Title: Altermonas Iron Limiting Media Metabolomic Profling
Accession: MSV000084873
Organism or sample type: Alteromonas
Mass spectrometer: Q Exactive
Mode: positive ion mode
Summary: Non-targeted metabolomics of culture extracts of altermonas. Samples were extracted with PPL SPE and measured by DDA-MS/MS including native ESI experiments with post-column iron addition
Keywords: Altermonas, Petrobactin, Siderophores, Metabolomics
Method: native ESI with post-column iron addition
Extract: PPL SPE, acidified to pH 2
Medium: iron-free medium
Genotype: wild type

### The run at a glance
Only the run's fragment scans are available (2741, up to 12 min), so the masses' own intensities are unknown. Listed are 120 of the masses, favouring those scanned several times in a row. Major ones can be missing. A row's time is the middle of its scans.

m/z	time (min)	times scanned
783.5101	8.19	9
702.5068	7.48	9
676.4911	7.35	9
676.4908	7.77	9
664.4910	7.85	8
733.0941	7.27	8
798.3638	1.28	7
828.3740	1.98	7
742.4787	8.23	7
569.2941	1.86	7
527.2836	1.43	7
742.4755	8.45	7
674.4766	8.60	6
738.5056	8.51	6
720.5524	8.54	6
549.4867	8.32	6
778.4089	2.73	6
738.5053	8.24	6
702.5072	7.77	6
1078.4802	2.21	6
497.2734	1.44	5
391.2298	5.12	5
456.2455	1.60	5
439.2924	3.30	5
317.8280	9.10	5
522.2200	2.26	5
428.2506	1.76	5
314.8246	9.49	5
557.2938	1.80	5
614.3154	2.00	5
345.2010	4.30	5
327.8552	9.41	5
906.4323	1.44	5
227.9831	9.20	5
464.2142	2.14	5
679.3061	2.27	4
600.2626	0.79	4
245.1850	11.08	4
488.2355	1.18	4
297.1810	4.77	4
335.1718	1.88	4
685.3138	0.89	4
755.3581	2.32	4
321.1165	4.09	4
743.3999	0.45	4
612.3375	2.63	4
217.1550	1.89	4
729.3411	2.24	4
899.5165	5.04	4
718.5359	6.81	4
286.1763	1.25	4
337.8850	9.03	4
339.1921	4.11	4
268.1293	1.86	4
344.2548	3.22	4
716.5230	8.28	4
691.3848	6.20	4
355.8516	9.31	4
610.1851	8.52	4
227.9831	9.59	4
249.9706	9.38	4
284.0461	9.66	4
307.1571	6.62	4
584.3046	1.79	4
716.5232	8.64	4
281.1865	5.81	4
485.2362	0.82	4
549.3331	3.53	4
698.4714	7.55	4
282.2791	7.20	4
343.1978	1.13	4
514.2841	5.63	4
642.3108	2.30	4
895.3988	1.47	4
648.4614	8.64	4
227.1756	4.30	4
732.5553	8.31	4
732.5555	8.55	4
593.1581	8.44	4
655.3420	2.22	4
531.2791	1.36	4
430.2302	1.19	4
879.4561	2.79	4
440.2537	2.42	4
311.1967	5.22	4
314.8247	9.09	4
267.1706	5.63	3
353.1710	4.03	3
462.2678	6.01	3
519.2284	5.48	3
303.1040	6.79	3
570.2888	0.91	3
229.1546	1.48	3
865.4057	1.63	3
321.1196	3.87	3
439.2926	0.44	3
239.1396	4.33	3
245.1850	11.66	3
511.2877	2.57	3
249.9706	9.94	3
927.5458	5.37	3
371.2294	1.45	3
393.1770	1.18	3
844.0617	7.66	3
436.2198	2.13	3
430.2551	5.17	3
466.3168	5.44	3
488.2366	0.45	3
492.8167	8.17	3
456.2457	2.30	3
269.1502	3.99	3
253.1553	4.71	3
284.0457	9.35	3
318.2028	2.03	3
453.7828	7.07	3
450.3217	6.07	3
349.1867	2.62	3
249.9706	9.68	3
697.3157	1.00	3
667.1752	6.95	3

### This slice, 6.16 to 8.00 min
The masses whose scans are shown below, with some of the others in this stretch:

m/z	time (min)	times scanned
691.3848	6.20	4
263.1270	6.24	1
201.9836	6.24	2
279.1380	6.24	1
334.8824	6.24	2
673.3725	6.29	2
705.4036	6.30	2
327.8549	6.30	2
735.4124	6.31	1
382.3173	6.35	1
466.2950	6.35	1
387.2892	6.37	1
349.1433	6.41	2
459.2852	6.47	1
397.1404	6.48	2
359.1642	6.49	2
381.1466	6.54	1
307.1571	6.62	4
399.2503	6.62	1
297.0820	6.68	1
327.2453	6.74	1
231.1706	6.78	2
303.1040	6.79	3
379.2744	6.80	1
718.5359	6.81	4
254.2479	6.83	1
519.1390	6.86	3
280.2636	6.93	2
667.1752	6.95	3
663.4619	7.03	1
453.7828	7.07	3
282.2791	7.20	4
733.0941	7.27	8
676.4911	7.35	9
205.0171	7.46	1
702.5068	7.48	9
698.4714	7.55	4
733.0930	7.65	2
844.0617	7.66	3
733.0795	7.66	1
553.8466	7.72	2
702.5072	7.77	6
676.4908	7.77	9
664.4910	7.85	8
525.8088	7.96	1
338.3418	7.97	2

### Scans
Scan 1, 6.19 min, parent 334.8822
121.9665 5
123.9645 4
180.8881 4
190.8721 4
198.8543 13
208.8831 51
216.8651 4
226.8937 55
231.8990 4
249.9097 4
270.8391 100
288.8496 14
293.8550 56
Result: Reads as inorganic or metal-containing ion.

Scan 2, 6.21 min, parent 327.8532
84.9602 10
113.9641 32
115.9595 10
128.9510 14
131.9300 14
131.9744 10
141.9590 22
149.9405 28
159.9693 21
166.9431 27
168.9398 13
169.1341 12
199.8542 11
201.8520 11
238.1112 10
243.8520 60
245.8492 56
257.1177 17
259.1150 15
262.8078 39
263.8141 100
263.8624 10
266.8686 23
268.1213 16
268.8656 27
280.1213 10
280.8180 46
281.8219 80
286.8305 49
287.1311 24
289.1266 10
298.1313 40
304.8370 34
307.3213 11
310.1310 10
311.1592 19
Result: Reads as inorganic or metal-containing ion.

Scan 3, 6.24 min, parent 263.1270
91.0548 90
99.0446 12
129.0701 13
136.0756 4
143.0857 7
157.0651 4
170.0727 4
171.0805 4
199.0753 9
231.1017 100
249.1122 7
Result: Tentative composition C15H19O4+. The call may need more than this one scan.
Assigned peaks: 249.1122 C14H17O4+ (loss of CH2); 231.1017 C14H15O3+ (loss of CH4O); 199.0753 C13H11O2+; 171.0805 C12H11O+ (loss of C3H8O3); 157.0651 C11H9O+ (loss of C4H10O3); 143.0857 C11H11+ (loss of C4H8O4); 129.0701 C10H9+ (loss of C5H10O4); 99.0446 C5H7O2+ (loss of C10H12O2); 91.0548 C7H7+ (loss of C8H12O4)

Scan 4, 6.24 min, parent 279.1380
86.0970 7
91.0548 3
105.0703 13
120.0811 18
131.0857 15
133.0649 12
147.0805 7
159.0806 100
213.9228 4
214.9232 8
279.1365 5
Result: Candidate ion formulas, none certain: C19H19O2+ 0.84. If C19H19O2+: fragment formulas: 159.0806 C11H11O+, 147.0805 C10H11O+, 133.0649 C9H9O+, 131.0857 C10H11+, 105.0703 C8H9+.

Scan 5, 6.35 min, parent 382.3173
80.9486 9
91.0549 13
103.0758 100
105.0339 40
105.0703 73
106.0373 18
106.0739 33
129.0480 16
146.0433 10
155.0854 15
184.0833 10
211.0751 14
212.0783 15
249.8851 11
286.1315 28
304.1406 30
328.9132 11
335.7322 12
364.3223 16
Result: Low-mass fragments fit 155.0854 C12H11+, 105.0703 C8H9+, 103.0758 C5H11O2+, 91.0549 C7H7+.

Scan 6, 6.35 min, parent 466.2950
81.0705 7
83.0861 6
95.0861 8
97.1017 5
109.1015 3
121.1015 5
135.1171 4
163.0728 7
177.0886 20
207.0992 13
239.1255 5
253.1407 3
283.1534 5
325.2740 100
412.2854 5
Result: Lipid: LPE 17:1 (C22H44NO7P, [M+H]+).
Assigned peaks: 325.2740 C20H37O3+ (loss of C2H8NO4P); 135.1171 C10H15+; 121.1015 C9H13+; 97.1017 C7H13+; 95.0861 C7H11+; 83.0861 C6H11+; 81.0705 C6H9+

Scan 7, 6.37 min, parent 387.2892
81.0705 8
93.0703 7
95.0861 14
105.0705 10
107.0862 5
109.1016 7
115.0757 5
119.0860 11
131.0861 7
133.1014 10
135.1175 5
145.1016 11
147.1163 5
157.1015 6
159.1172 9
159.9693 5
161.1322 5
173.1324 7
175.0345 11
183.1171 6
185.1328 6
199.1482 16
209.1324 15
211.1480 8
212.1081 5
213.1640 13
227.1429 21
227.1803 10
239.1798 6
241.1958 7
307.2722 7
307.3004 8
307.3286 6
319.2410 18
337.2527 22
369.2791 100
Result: [M+H-2H2O]+ of C25H42O5, probably Cholic Acid, Methyl Ester, COC(=O)CCC(C)C1CCC2C3C(O)CC4CC(O)CCC4(C)C3CC(O)C12C. Class: Steroids and steroid derivatives.
Chance of each structure for C25H42O5 [M+H-2H2O]+: Cholic Acid, Methyl Ester, COC(=O)CCC(C)C1CCC2C3C(O)CC4CC(O)CCC4(C)C3CC(O)C12C 0.71; none of these 0.29
Assigned peaks: 369.2791 C25H37O2+ (loss of H2O); 337.2527 C24H33O+; 319.2410 C24H31+; 241.1958 C18H25+ (loss of C7H14O3); 239.1798 C18H23+ (loss of C7H16O3); 227.1803 C17H23+ (loss of C8H16O3); 227.1429 C16H19O+ (loss of C9H20O2); 213.1640 C16H21+ (loss of C9H18O3); 211.1480 C16H19+ (loss of C9H20O3); 209.1324 C16H17+; 199.1482 C15H19+ (loss of C10H20O3); 185.1328 C14H17+; 183.1171 C14H15+; 173.1324 C13H17+; 161.1322 C12H17+; 159.1172 C12H15+; 157.1015 C12H13+; 147.1163 C11H15+; 145.1016 C11H13+; 135.1175 C10H15+; 133.1014 C10H13+; 131.0861 C10H11+; 119.0860 C9H11+; 115.0757 C6H11O2+; 109.1016 C8H13+; 107.0862 C8H11+; 105.0705 C8H9+; 95.0861 C7H11+; 93.0703 C7H9+; 81.0705 C6H9+

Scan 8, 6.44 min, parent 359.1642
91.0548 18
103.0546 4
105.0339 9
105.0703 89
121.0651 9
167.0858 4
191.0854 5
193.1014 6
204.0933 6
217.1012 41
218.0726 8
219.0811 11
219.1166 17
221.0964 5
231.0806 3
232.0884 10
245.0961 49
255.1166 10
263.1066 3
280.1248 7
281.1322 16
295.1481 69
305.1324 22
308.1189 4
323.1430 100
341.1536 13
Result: Ion formula C24H23O3+; adduct and structure open.
Assigned peaks: 341.1536 C24H21O2+ (loss of H2O); 323.1430 C24H19O+ (loss of 2 H2O); 305.1324 C24H17+ (loss of 3 H2O); 295.1481 C23H19+ (loss of CH2O2 + H2O); 281.1322 C22H17+ (loss of C2H6O3); 255.1166 C20H15+ (loss of C4H8O3); 245.0961 C18H13O+ (loss of C6H10O2); 221.0964 C16H13O+ (loss of C8H10O2); 219.1166 C17H15+ (loss of C7H8O3); 219.0811 C16H11O+ (loss of C8H12O2); 217.1012 C17H13+ (loss of C7H10O3); 193.1014 C15H13+ (loss of C9H10O3); 191.0854 C15H11+ (loss of C9H12O3); 121.0651 C8H9O+; 105.0703 C8H9+; 105.0339 C7H5O+; 103.0546 C8H7+; 91.0548 C7H7+

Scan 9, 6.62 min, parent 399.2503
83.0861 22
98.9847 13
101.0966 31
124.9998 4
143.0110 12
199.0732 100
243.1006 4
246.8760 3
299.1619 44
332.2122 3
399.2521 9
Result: Tri(butoxyethyl)phosphate, C18H39O7P, [M+H]+, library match (level 2). SMILES CCCCOCCOP(=O)(OCCOCCCC)OCCOCCCC. Class: Organic phosphoric acids and derivatives.
Assigned peaks: 399.2521 C18H40O7P+ precursor; 299.1619 C12H28O6P+ (loss of C6H12O); 199.0732 C6H16O5P+; 143.0110 C2H8O5P+; 124.9998 C2H6O4P+; 101.0966 C6H13O+; 98.9847 H4O4P+; 83.0861 C6H11+

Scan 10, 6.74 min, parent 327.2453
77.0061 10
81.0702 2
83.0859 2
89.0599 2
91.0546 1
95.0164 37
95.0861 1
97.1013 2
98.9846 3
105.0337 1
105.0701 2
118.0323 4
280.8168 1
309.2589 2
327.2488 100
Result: Low-mass fragments fit 97.1013 C7H13+, 89.0599 C4H9O2+.

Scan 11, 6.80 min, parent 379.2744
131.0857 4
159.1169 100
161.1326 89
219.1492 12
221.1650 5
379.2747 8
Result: Ion formula C25H35N2O+; adduct and structure open.
Assigned peaks: 379.2747 C25H35N2O+ precursor; 221.1650 C13H21N2O+ (loss of C12H14); 219.1492 C13H19N2O+ (loss of C12H16); 161.1326 C12H17+; 159.1169 C12H15+

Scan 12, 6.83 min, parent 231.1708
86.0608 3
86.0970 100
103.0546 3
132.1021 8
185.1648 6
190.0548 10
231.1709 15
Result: [M+H]+ of C11H22N2O3; a weak lead is H-Ile-Val-OH, CCC(C)C(N)C(=O)NC(C(=O)O)C(C)C or something close to it. Class: Carboxylic acids and derivatives.
Chance of each structure for C11H22N2O3 [M+H]+: H-Ile-Val-OH, CCC(C)C(N)C(=O)NC(C(=O)O)C(C)C 0.25; Leucylvaline, CC(C)CC(N)C(=O)NC(C(=O)O)C(C)C 0.06; none of these 0.69
Assigned peaks: 231.1709 C11H23N2O3+ precursor; 185.1648 C10H21N2O+ (loss of CH2O2); 132.1021 C6H14NO2+ (loss of C5H9NO); 86.0970 C5H12N+ (loss of C6H11NO3)

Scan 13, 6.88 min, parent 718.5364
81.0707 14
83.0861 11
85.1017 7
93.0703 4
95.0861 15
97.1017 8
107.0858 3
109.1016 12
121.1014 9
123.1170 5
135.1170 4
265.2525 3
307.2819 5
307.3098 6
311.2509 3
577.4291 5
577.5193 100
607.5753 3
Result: PE 34:1, C39H76NO8P, [M+H]+; phosphatidylethanolamine by its class-specific fragments.
Assigned peaks: 577.5193 C37H69O4+ (loss of C2H8NO4P); 123.1170 C9H15+; 121.1014 C9H13+; 109.1016 C8H13+; 97.1017 C7H13+; 95.0861 C7H11+; 93.0703 C7H9+; 85.1017 C6H13+; 83.0861 C6H11+; 81.0707 C6H9+

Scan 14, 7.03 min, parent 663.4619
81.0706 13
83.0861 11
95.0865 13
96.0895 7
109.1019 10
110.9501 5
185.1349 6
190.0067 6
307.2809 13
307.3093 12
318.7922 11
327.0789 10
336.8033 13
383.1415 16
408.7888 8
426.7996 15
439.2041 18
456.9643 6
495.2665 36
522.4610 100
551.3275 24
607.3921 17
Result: Low-mass fragments fit 109.1019 C8H13+, 83.0861 C6H11+, 81.0706 C6H9+.

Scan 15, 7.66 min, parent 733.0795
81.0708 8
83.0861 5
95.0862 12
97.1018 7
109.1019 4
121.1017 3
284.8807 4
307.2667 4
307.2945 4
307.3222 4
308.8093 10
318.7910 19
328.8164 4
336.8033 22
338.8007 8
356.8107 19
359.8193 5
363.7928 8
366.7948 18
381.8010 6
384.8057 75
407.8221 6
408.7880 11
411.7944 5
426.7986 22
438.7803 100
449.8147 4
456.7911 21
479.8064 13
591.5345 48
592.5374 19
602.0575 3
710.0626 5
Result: Low-mass fragments fit 97.1018 C7H13+, 95.0862 C7H11+, 83.0861 C6H11+.

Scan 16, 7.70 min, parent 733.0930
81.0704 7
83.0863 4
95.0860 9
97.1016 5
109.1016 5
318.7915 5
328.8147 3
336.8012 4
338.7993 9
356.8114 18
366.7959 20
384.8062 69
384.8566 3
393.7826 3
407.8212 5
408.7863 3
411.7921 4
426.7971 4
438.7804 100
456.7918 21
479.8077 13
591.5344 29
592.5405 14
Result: Low-mass fragments fit 109.1016 C8H13+, 97.1016 C7H13+, 95.0860 C7H11+, 81.0704 C6H9+.

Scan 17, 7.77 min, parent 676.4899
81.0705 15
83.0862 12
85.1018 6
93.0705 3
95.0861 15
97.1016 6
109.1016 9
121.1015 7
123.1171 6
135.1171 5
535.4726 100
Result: Fragments are those of a phosphatidylethanolamine. Mass fits PE 31:1, C36H70NO8P, as [M+H]+. Sum composition; the individual chains are not resolved.
Assigned peaks: 535.4726 C34H63O4+ (loss of C2H8NO4P); 135.1171 C10H15+; 123.1171 C9H15+; 121.1015 C9H13+; 109.1016 C8H13+; 97.1016 C7H13+; 95.0861 C7H11+; 85.1018 C6H13+; 83.0862 C6H11+; 81.0705 C6H9+

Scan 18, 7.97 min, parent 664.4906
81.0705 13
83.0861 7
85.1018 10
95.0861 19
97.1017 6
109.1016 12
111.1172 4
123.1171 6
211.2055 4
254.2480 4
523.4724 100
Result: Level 3: PE 30:0 | C35H70NO8P | [M+H]+.
Assigned peaks: 523.4724 C33H63O4+ (loss of C2H8NO4P); 123.1171 C9H15+; 109.1016 C8H13+; 97.1017 C7H13+; 95.0861 C7H11+; 85.1018 C6H13+; 83.0861 C6H11+; 81.0705 C6H9+

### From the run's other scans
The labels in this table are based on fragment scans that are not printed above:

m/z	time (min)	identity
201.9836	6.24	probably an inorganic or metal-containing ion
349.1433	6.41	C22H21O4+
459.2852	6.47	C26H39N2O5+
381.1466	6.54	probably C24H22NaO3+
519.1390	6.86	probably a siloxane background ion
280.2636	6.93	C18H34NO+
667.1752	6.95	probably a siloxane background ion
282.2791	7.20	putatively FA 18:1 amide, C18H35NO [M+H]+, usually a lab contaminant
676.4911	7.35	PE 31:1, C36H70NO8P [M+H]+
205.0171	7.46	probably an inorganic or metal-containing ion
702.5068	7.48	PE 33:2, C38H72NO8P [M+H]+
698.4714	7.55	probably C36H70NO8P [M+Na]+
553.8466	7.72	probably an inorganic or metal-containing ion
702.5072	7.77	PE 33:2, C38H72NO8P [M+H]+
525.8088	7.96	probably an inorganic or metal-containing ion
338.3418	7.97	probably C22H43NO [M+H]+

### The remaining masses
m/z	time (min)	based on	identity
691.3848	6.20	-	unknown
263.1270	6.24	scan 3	tentatively C15H19O4+
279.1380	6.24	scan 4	unknown
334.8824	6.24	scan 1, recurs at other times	probably an inorganic or metal-containing ion (perhaps background, or a peak's tail)
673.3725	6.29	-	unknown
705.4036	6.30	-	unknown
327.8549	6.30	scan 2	probably an inorganic or metal-containing ion
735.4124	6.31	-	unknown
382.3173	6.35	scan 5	unknown
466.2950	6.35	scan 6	LPE 17:1, C22H44NO7P [M+H]+
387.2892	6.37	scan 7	likely Cholic Acid, Methyl Ester, C25H42O5 [M+H-2H2O]+
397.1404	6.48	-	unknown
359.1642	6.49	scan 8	C24H23O3+
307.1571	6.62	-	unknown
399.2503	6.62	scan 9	putatively Tri(butoxyethyl)phosphate, C18H39O7P [M+H]+, usually a lab contaminant
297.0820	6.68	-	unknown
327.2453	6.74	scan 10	unknown
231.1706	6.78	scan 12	tentatively H-Ile-Val-OH or an isomer, C11H22N2O3 [M+H]+
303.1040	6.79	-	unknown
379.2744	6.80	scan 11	C25H35N2O+
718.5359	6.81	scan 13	PE 34:1, C39H76NO8P [M+H]+
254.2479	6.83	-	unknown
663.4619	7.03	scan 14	unknown
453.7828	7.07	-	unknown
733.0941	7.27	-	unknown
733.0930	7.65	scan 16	unknown
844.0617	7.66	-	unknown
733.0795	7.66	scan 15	unknown
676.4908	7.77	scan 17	PE 31:1, C36H70NO8P [M+H]+
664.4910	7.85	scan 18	PE 30:0, C35H70NO8P [M+H]+